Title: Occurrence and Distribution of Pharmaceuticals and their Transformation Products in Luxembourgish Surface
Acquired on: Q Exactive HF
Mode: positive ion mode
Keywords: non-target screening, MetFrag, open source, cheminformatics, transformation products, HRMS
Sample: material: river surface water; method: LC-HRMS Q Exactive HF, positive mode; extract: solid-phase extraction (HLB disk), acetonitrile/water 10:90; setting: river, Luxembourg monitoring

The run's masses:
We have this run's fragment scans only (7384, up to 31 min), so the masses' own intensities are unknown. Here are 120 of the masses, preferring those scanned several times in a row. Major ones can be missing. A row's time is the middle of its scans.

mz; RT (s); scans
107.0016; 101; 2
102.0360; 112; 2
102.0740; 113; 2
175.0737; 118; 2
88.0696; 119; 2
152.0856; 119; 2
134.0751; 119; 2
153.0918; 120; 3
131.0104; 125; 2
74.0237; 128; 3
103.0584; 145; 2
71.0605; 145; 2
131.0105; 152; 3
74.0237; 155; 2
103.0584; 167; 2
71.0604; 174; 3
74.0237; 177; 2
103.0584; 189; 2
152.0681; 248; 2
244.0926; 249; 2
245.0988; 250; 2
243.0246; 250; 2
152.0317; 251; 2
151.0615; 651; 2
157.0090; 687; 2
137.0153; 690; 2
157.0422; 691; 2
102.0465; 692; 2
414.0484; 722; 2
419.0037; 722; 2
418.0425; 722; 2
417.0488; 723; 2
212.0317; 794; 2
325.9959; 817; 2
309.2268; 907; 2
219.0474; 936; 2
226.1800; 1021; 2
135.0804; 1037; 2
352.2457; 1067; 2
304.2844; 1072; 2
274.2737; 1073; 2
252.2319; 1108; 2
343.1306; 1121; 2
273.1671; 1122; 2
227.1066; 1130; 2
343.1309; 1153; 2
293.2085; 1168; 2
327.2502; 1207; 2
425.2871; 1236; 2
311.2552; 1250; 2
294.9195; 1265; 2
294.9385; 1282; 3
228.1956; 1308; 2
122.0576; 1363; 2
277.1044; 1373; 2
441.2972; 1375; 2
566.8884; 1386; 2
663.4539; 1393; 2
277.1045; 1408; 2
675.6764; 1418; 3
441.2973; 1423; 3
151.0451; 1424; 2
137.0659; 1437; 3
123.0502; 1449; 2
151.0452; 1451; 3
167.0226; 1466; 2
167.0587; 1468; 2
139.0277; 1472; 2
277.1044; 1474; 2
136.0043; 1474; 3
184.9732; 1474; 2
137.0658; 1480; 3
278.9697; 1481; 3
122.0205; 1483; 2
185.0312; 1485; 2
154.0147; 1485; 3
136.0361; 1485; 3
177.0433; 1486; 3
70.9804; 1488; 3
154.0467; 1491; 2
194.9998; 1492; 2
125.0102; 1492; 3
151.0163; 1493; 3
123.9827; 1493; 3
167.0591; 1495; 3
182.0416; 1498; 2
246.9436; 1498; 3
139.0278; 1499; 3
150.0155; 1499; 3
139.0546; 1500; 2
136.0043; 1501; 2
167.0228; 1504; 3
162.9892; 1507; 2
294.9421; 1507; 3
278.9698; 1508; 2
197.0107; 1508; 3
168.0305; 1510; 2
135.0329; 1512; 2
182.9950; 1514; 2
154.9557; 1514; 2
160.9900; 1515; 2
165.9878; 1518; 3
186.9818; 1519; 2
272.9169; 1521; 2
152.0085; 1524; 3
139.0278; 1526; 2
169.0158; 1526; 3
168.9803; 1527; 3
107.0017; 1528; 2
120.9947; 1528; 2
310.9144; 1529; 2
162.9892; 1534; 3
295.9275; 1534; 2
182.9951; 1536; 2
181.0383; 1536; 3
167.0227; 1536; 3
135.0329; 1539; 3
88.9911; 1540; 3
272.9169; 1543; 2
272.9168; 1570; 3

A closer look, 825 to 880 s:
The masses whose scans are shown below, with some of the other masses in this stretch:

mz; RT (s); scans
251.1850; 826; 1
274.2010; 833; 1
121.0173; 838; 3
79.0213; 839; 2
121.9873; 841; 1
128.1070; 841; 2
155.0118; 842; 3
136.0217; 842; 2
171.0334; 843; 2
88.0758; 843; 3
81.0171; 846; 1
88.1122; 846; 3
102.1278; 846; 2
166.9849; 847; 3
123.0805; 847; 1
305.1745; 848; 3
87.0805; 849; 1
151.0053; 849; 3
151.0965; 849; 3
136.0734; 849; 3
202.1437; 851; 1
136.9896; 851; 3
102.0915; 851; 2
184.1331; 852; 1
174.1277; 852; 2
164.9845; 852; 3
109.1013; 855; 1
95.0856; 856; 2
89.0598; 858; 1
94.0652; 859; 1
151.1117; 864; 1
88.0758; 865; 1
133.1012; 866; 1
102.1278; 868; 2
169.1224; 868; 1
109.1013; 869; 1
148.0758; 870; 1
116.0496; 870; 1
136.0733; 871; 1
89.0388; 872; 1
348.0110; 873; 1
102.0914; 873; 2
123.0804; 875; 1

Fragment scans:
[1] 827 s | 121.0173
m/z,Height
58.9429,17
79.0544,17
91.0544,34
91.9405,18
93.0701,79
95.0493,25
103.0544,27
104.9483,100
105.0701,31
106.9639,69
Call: Not annotated.

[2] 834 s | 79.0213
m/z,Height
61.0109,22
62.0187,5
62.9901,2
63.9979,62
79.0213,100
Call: [M+H]+ of C2H6OS: Dimethyl sulfoxide, C[S+](C)[O-].
Fragment ions: m/z 79.0213 precursor; m/z 61.0109 C2H5S+ (H2O lost)
Candidates for C2H6OS [M+H]+, with the chance of each: Dimethyl sulfoxide, C[S+](C)[O-] (0.90); none of these (0.10)

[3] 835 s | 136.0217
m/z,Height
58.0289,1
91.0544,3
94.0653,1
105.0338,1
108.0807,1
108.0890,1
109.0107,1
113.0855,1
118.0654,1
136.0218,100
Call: Ion formula probably C7H6NS+.

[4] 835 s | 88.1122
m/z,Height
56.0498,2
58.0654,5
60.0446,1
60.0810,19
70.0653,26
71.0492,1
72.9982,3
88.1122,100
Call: Likely formula C5H13N ([M+H]+, ion C5H14N+).

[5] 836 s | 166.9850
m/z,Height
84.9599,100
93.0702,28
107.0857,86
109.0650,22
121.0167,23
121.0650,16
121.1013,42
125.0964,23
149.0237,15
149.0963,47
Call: No annotation.

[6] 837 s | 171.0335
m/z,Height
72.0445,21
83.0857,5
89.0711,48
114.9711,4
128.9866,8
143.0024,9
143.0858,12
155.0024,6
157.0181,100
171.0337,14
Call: Reads as calcium adduct ion (CaC7H10NNa+).

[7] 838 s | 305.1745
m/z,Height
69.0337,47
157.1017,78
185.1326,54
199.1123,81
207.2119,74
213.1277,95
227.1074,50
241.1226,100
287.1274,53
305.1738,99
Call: Ion formula probably C18H25O4+.
Fragment ions: m/z 305.1738 precursor; m/z 241.1226 C16H17O2+; m/z 227.1074 C15H15O2+; m/z 213.1277 C15H17O+ (C3H8O3 lost); m/z 199.1123 C14H15O+; m/z 185.1326 C14H17+; m/z 157.1017 C12H13+; m/z 69.0337 C4H5O+
Candidates for C18H24O4 [M+H]+, with the chance of each: COC(=O)C(C(=O)OC)=C1C=C2C=C(C)CCC2C(C)(C)C1 (0.15); CCOC(=O)C1C2c3c(C(C)O)ccc(C)c3OC(C)(C)C12 (0.03); none of these (0.82)

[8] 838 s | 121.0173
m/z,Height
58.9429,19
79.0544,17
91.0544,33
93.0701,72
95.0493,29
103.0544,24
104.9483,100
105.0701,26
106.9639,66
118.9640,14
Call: No annotation.

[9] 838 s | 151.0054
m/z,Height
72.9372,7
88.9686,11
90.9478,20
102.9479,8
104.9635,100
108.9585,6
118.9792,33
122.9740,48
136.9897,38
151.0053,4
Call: Reads as inorganic or metal-containing ion.

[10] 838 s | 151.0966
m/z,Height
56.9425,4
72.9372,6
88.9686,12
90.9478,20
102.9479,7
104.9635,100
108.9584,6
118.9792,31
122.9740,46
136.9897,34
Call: Likely formula C6H14O4 ([M+H]+, ion C6H15O4+). Much of the strong signal is not assigned to this ion.

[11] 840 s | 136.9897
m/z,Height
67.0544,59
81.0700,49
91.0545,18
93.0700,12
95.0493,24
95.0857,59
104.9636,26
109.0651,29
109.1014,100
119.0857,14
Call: Reads as iron adduct ion (FeC2H9O3+). A better scan would help confirm this.

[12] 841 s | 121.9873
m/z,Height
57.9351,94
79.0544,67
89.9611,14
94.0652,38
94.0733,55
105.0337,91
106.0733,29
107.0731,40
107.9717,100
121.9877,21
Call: Neutral losses: CH4O to 89.9611.

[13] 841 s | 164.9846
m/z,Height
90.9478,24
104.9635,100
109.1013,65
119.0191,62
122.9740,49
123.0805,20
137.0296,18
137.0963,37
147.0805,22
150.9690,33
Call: Reads as iron adduct ion (FeC3H9O4+). A better scan would help confirm this.

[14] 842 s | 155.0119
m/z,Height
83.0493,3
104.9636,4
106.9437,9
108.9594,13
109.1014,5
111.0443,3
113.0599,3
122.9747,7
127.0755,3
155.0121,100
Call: Reads as iron adduct ion (FeCH11N2O3+).

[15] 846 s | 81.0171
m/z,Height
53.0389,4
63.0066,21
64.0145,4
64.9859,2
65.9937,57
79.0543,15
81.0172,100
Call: Neutral losses: H2O to 63.0066.

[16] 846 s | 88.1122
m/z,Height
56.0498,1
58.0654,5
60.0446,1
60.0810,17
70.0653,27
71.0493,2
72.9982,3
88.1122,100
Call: Likely formula C5H13N ([M+H]+, ion C5H14N+).

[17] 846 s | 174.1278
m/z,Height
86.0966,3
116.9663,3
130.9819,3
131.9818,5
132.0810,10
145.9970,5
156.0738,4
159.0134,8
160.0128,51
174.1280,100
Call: Composition C12H16N+; not identified further. A better scan would help confirm this.

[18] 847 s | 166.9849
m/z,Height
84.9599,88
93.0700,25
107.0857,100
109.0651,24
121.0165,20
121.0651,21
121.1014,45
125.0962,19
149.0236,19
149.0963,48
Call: Not annotated.

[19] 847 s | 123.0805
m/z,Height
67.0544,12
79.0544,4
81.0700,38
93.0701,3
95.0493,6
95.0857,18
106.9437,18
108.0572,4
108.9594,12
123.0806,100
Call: Likely formula C8H10O ([M+H]+, ion C8H11O+). Likely class: Phenols.
Fragment ions: m/z 123.0806 precursor; m/z 108.0572 C7H8O+•; m/z 95.0857 C7H11+ (CO lost); m/z 95.0493 C6H7O+ (C2H4 lost); m/z 93.0701 C7H9+ (CH2O lost); m/z 81.0700 C6H9+ (C2H2O lost); m/z 79.0544 C6H7+ (C2H4O lost); m/z 67.0544 C5H7+ (C3H4O lost)
Candidates for C8H10O [M+H]+, with the chance of each: 3,4-Xylenol, Cc1ccc(O)cc1C (0.06); 2-Methylbenzyl alcohol, Cc1ccccc1CO (0.04); 2,4-dimethylphenol, Cc1ccc(O)c(C)c1 (0.04); 4-Ethylphenol, CCc1ccc(O)cc1 (0.04); 2,6-Xylenol, Cc1cccc(C)c1O (0.04); none of these (0.78)

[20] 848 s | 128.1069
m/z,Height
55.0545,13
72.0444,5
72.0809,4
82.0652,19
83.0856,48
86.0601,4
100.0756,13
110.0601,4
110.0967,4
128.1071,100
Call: Composition C7H14NO+; not identified further.
Fragment ions: m/z 128.1071 precursor; m/z 110.0967 C7H12N+ (H2O lost); m/z 100.0756 C5H10NO+ (C2H4 lost); m/z 86.0601 C4H8NO+ (C3H6 lost); m/z 83.0856 C6H11+ (CH3NO lost); m/z 82.0652 C5H8N+ (C2H6O lost); m/z 72.0809 C4H10N+ (C3H4O lost); m/z 72.0444 C3H6NO+ (C4H8 lost); m/z 55.0545 C4H7+ (C3H7NO lost)
Candidates for C7H13NO [M+H]+, with the chance of each: N-Cyclohexylformamide, O=CNC1CCCCC1 (0.21); none of these (0.79)

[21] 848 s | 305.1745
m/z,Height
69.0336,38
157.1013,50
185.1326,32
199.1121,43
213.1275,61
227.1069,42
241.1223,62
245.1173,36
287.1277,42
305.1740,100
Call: Likely formula C18H24O4 ([M+H]+, ion C18H25O4+).
Fragment ions: m/z 305.1740 precursor; m/z 245.1173 C15H17O3+ (C3H8O lost); m/z 241.1223 C16H17O2+; m/z 227.1069 C15H15O2+; m/z 213.1275 C15H17O+ (C3H8O3 lost); m/z 199.1121 C14H15O+; m/z 185.1326 C14H17+; m/z 157.1013 C12H13+; m/z 69.0336 C4H5O+

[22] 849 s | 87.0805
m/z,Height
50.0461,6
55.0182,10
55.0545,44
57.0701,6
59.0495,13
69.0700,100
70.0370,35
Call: Likely formula C5H10O ([M+H]+, ion C5H11O+). Likely class: Organooxygen compounds.
Fragment ions: m/z 69.0700 C5H9+ (H2O lost); m/z 59.0495 C3H7O+ (C2H4 lost); m/z 57.0701 C4H9+ (CH2O lost); m/z 55.0545 C4H7+ (CH4O lost)
Candidates for C5H10O [M+H]+, with the chance of each: Pentanal, CCCCC=O (0.37); Isovaleraldehyde, CC(C)CC=O (0.07); 2-methylbutanal, CCC(C)C=O (0.06); 2-methyl-3-buten-2-ol, C=CC(C)(C)O (0.05); none of these (0.45)

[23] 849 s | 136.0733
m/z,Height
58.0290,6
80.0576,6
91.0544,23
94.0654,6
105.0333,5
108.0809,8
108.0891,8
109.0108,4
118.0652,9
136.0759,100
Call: Composition C8H10NO+; not identified further.
Fragment ions: m/z 136.0759 precursor; m/z 118.0652 C8H8N+ (H2O lost); m/z 108.0809 C7H10N+ (CO lost); m/z 105.0333 C7H5O+ (CH5N lost); m/z 94.0654 C6H8N+ (C2H2O lost); m/z 91.0544 C7H7+ (CH3NO lost); m/z 58.0290 C2H4NO+ (C6H6 lost)

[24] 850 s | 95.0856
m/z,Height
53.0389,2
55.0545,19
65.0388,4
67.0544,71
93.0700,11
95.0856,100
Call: Composition C7H11+; not identified further.
Fragment ions: m/z 95.0856 precursor; m/z 67.0544 C5H7+ (C2H4 lost); m/z 65.0388 C5H5+ (C2H6 lost); m/z 55.0545 C4H7+ (C3H4 lost)

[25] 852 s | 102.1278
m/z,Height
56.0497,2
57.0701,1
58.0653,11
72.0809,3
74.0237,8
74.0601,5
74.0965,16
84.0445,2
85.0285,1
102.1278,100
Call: Likely formula C6H15N ([M+H]+, ion C6H16N+). Likely class: Organonitrogen compounds.
Fragment ions: m/z 102.1278 precursor; m/z 74.0965 C4H12N+ (C2H4 lost); m/z 72.0809 C4H10N+ (C2H6 lost); m/z 58.0653 C3H8N+ (C3H8 lost); m/z 57.0701 C4H9+ (C2H7N lost)
Candidates for C6H15N [M+H]+, with the chance of each: Triethylamine, CCN(CC)CC (0.57); hexylamine, CCCCCCN (0.04); none of these (0.39)

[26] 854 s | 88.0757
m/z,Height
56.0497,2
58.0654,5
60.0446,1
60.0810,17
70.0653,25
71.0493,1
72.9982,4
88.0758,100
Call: Likely formula C4H9NO ([M+H]+, ion C4H10NO+).
Fragment ions: m/z 88.0758 precursor; m/z 71.0493 C4H7O+ (NH3 lost); m/z 70.0653 C4H8N+ (H2O lost); m/z 60.0810 C3H10N+ (CO lost); m/z 60.0446 C2H6NO+ (C2H4 lost); m/z 58.0654 C3H8N+ (CH2O lost); m/z 56.0497 C3H6N+ (CH4O lost)
Candidates for C4H9NO [M+H]+, with the chance of each: 2-methylazetidin-2-ol, CC1(O)CCN1 (0.04); 3-aminobut-3-en-2-ol, C=C(N)C(C)O (0.04); 1-imino-2-methylpropan-2-ol, CC(C)(O)C=N (0.03); none of these (0.89)

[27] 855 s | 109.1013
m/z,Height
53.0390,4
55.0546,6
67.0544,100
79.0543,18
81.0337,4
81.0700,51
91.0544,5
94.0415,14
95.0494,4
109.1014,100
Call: Composition C8H13+; not identified further.
Fragment ions: m/z 109.1014 precursor; m/z 81.0700 C6H9+ (C2H4 lost); m/z 79.0543 C6H7+ (C2H6 lost); m/z 67.0544 C5H7+ (C3H6 lost); m/z 55.0546 C4H7+ (C4H6 lost)

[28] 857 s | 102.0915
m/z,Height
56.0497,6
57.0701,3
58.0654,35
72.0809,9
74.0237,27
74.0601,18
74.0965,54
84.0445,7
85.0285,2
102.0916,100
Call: Composition C5H12NO+; not identified further.
Fragment ions: m/z 102.0916 precursor; m/z 74.0965 C4H12N+ (CO lost); m/z 74.0601 C3H8NO+ (C2H4 lost); m/z 72.0809 C4H10N+ (CH2O lost); m/z 58.0654 C3H8N+ (C2H4O lost); m/z 57.0701 C4H9+ (CH3NO lost); m/z 56.0497 C3H6N+ (C2H6O lost)

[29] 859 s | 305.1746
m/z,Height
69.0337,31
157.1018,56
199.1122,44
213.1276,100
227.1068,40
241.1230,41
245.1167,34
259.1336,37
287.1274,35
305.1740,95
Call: Composition C18H25O4+; not identified further.
Fragment ions: m/z 305.1740 precursor; m/z 259.1336 C16H19O3+ (C2H6O lost); m/z 245.1167 C15H17O3+ (C3H8O lost); m/z 241.1230 C16H17O2+; m/z 227.1068 C15H15O2+; m/z 213.1276 C15H17O+ (C3H8O3 lost); m/z 199.1122 C14H15O+; m/z 157.1018 C12H13+; m/z 69.0337 C4H5O+

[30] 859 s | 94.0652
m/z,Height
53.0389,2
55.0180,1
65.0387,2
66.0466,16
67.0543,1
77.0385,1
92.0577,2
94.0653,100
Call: Composition C6H8N+; not identified further. Likely class: Benzene and substituted derivatives.
Fragment ions: m/z 94.0653 precursor; m/z 65.0387 C5H5+ (CH3N lost); m/z 53.0389 C4H5+ (C2H3N lost)

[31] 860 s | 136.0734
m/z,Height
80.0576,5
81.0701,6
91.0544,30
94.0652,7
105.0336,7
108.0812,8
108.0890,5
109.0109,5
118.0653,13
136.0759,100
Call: Composition C8H10NO+; not identified further.
Fragment ions: m/z 136.0759 precursor; m/z 118.0653 C8H8N+ (H2O lost); m/z 108.0812 C7H10N+ (CO lost); m/z 105.0336 C7H5O+ (CH5N lost); m/z 94.0652 C6H8N+ (C2H2O lost); m/z 91.0544 C7H7+ (CH3NO lost); m/z 81.0701 C6H9+ (C2HNO lost)

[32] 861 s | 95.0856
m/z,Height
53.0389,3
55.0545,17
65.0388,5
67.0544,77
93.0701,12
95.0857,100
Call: Composition C7H11+; not identified further.
Fragment ions: m/z 95.0857 precursor; m/z 67.0544 C5H7+ (C2H4 lost); m/z 65.0388 C5H5+ (C2H6 lost); m/z 55.0545 C4H7+ (C3H4 lost)

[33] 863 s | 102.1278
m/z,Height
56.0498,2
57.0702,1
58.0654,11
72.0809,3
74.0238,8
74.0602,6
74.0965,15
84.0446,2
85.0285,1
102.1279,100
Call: Likely formula C6H15N ([M+H]+, ion C6H16N+). Likely class: Organonitrogen compounds.
Fragment ions: m/z 102.1279 precursor; m/z 74.0965 C4H12N+ (C2H4 lost); m/z 72.0809 C4H10N+ (C2H6 lost); m/z 58.0654 C3H8N+ (C3H8 lost); m/z 57.0702 C4H9+ (C2H7N lost)
Candidates for C6H15N [M+H]+, with the chance of each: Triethylamine, CCN(CC)CC (0.57); hexylamine, CCCCCCN (0.04); none of these (0.39)

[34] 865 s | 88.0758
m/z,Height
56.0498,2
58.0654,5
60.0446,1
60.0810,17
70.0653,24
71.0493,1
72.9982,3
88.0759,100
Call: Likely formula C4H9NO ([M+H]+, ion C4H10NO+).
Fragment ions: m/z 88.0759 precursor; m/z 71.0493 C4H7O+ (NH3 lost); m/z 70.0653 C4H8N+ (H2O lost); m/z 60.0810 C3H10N+ (CO lost); m/z 60.0446 C2H6NO+ (C2H4 lost); m/z 58.0654 C3H8N+ (CH2O lost); m/z 56.0498 C3H6N+ (CH4O lost)
Candidates for C4H9NO [M+H]+, with the chance of each: 2-methylazetidin-2-ol, CC1(O)CCN1 (0.04); 3-aminobut-3-en-2-ol, C=C(N)C(C)O (0.04); 1-imino-2-methylpropan-2-ol, CC(C)(O)C=N (0.03); none of these (0.89)

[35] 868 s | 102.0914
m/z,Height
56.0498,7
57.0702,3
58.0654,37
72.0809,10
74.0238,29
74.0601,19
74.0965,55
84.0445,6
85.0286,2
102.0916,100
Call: Composition C5H12NO+; not identified further.
Fragment ions: m/z 102.0916 precursor; m/z 74.0965 C4H12N+ (CO lost); m/z 74.0601 C3H8NO+ (C2H4 lost); m/z 72.0809 C4H10N+ (CH2O lost); m/z 58.0654 C3H8N+ (C2H4O lost); m/z 57.0702 C4H9+ (CH3NO lost); m/z 56.0498 C3H6N+ (C2H6O lost)

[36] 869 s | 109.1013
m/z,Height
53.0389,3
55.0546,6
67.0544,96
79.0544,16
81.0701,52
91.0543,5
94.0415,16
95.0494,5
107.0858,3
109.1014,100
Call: Composition C8H13+; not identified further.
Fragment ions: m/z 109.1014 precursor; m/z 81.0701 C6H9+ (C2H4 lost); m/z 79.0544 C6H7+ (C2H6 lost); m/z 67.0544 C5H7+ (C3H6 lost); m/z 55.0546 C4H7+ (C4H6 lost)

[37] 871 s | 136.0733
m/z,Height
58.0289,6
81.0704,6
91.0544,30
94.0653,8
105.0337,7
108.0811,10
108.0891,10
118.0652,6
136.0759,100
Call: Composition C8H10NO+; not identified further.
Fragment ions: m/z 136.0759 precursor; m/z 118.0652 C8H8N+ (H2O lost); m/z 108.0811 C7H10N+ (CO lost); m/z 105.0337 C7H5O+ (CH5N lost); m/z 94.0653 C6H8N+ (C2H2O lost); m/z 91.0544 C7H7+ (CH3NO lost); m/z 81.0704 C6H9+ (C2HNO lost); m/z 58.0289 C2H4NO+ (C6H6 lost)

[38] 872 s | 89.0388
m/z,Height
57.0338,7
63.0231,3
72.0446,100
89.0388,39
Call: Ion formula probably C7H5+. May be an in-source fragment. Much of the strong signal is not assigned to this ion.

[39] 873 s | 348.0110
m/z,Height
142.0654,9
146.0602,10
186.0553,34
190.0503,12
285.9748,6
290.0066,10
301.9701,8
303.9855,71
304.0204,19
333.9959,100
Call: Neutral losses: CO2 to 304.0204. Tentative formulas, best first: C14H10N3O4S2+ 0.58. If right, neutral C14H9N3O4S2, [M+H]+. Under C14H10N3O4S2+: peaks explained: 333.9959 C13H8N3O4S2+, 304.0204 C13H10N3O2S2+, 290.0066 C12H8N3O2S2+, 190.0503 C10H8NO3+, 186.0553 C11H8NO2+, 142.0654 C10H8N+.

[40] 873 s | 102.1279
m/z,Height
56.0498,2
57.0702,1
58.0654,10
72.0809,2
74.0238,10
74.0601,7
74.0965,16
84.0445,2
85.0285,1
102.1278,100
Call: Likely formula C6H15N ([M+H]+, ion C6H16N+). Likely class: Organonitrogen compounds.
Fragment ions: m/z 102.1278 precursor; m/z 74.0965 C4H12N+ (C2H4 lost); m/z 72.0809 C4H10N+ (C2H6 lost); m/z 58.0654 C3H8N+ (C3H8 lost); m/z 57.0702 C4H9+ (C2H7N lost)
Candidates for C6H15N [M+H]+, with the chance of each: Triethylamine, CCN(CC)CC (0.57); hexylamine, CCCCCCN (0.04); none of these (0.39)

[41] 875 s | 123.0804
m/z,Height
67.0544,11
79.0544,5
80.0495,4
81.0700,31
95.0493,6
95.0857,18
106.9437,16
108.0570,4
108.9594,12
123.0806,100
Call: Likely formula C8H10O ([M+H]+, ion C8H11O+). Likely class: Phenols.
Fragment ions: m/z 123.0806 precursor; m/z 108.0570 C7H8O+•; m/z 95.0857 C7H11+ (CO lost); m/z 95.0493 C6H7O+ (C2H4 lost); m/z 81.0700 C6H9+ (C2H2O lost); m/z 79.0544 C6H7+ (C2H4O lost); m/z 67.0544 C5H7+ (C3H4O lost)
Candidates for C8H10O [M+H]+, with the chance of each: 3,4-Xylenol, Cc1ccc(O)cc1C (0.06); 2-Methylbenzyl alcohol, Cc1ccccc1CO (0.04); 2,4-dimethylphenol, Cc1ccc(O)c(C)c1 (0.04); 4-Ethylphenol, CCc1ccc(O)cc1 (0.04); 2,6-Xylenol, Cc1cccc(C)c1O (0.04); none of these (0.78)

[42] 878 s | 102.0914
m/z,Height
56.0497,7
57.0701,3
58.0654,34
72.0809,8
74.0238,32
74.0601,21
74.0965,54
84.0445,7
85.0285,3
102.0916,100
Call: Composition C5H12NO+; not identified further.
Fragment ions: m/z 102.0916 precursor; m/z 74.0965 C4H12N+ (CO lost); m/z 74.0601 C3H8NO+ (C2H4 lost); m/z 72.0809 C4H10N+ (CH2O lost); m/z 58.0654 C3H8N+ (C2H4O lost); m/z 57.0701 C4H9+ (CH3NO lost); m/z 56.0497 C3H6N+ (C2H6O lost)

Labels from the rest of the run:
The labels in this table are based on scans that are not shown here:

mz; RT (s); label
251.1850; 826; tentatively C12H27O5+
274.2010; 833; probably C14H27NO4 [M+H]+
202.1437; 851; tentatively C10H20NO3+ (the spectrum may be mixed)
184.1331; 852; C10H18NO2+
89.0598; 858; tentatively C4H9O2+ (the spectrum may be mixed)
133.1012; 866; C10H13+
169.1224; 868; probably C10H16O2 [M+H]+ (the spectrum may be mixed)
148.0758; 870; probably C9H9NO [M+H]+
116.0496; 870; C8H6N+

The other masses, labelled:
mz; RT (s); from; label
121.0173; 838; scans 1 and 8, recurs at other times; not assigned (perhaps background, or a peak's tail)
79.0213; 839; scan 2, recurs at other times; Dimethyl sulfoxide, C2H6OS [M+H]+, usually a lab contaminant (perhaps background, or a peak's tail)
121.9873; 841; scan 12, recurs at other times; not assigned (perhaps background, or a peak's tail)
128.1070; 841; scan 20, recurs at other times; C7H14NO+ (perhaps background, or a peak's tail)
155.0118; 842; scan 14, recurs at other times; probably an iron adduct ion (perhaps background, or a peak's tail)
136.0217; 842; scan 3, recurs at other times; tentatively C7H6NS+ (perhaps background, or a peak's tail)
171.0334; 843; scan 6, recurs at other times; probably a calcium adduct ion (perhaps background, or a peak's tail)
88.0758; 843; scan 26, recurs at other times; probably C4H9NO [M+H]+ (perhaps background, or a peak's tail)
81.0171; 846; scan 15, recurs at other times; not assigned (perhaps background, or a peak's tail)
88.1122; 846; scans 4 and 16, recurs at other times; probably C5H13N [M+H]+ (perhaps background, or a peak's tail)
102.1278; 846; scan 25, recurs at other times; probably C6H15N [M+H]+ (perhaps background, or a peak's tail)
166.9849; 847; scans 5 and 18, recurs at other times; not assigned (perhaps background, or a peak's tail)
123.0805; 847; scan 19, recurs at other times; probably C8H10O [M+H]+ (perhaps background, or a peak's tail)
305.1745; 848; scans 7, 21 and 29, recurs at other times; probably C18H24O4 [M+H]+ (perhaps background, or a peak's tail)
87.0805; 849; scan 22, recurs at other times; probably C5H10O [M+H]+ (perhaps background, or a peak's tail)
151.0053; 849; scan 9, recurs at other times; probably an inorganic or metal-containing ion (perhaps background, or a peak's tail)
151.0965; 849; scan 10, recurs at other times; probably C6H14O4 [M+H]+ (the spectrum may be mixed) (perhaps background, or a peak's tail)
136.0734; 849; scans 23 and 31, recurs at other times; C8H10NO+ (perhaps background, or a peak's tail)
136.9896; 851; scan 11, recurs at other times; probably an iron adduct ion (perhaps background, or a peak's tail)
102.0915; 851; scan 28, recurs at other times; C5H12NO+ (perhaps background, or a peak's tail)
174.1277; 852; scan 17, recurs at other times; probably C12H16N+ (perhaps background, or a peak's tail)
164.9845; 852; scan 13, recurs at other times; probably an iron adduct ion (perhaps background, or a peak's tail)
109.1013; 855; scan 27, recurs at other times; C8H13+ (perhaps background, or a peak's tail)
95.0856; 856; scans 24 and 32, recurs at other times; C7H11+ (perhaps background, or a peak's tail)
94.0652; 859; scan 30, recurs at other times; C6H8N+ (perhaps background, or a peak's tail)
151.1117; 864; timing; probably [M+H-H2O]+ of the molecule that gives 169.1224 (C10H16O2)
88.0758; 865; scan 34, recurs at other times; probably C4H9NO [M+H]+ (perhaps background, or a peak's tail)
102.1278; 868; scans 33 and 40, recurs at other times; probably C6H15N [M+H]+ (perhaps background, or a peak's tail)
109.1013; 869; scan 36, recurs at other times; C8H13+ (perhaps background, or a peak's tail)
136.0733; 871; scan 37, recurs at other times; C8H10NO+ (perhaps background, or a peak's tail)
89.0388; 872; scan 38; tentatively C7H5+ (the spectrum may be mixed)
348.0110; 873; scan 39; not assigned
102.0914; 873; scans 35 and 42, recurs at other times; C5H12NO+ (perhaps background, or a peak's tail)
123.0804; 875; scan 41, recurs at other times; probably C8H10O [M+H]+ (perhaps background, or a peak's tail)

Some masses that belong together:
- At 868 s, 2 masses probably come from one molecule, C10H16O2: 169.1224 [M+H]+ and 151.1117 [M+H-H2O]+.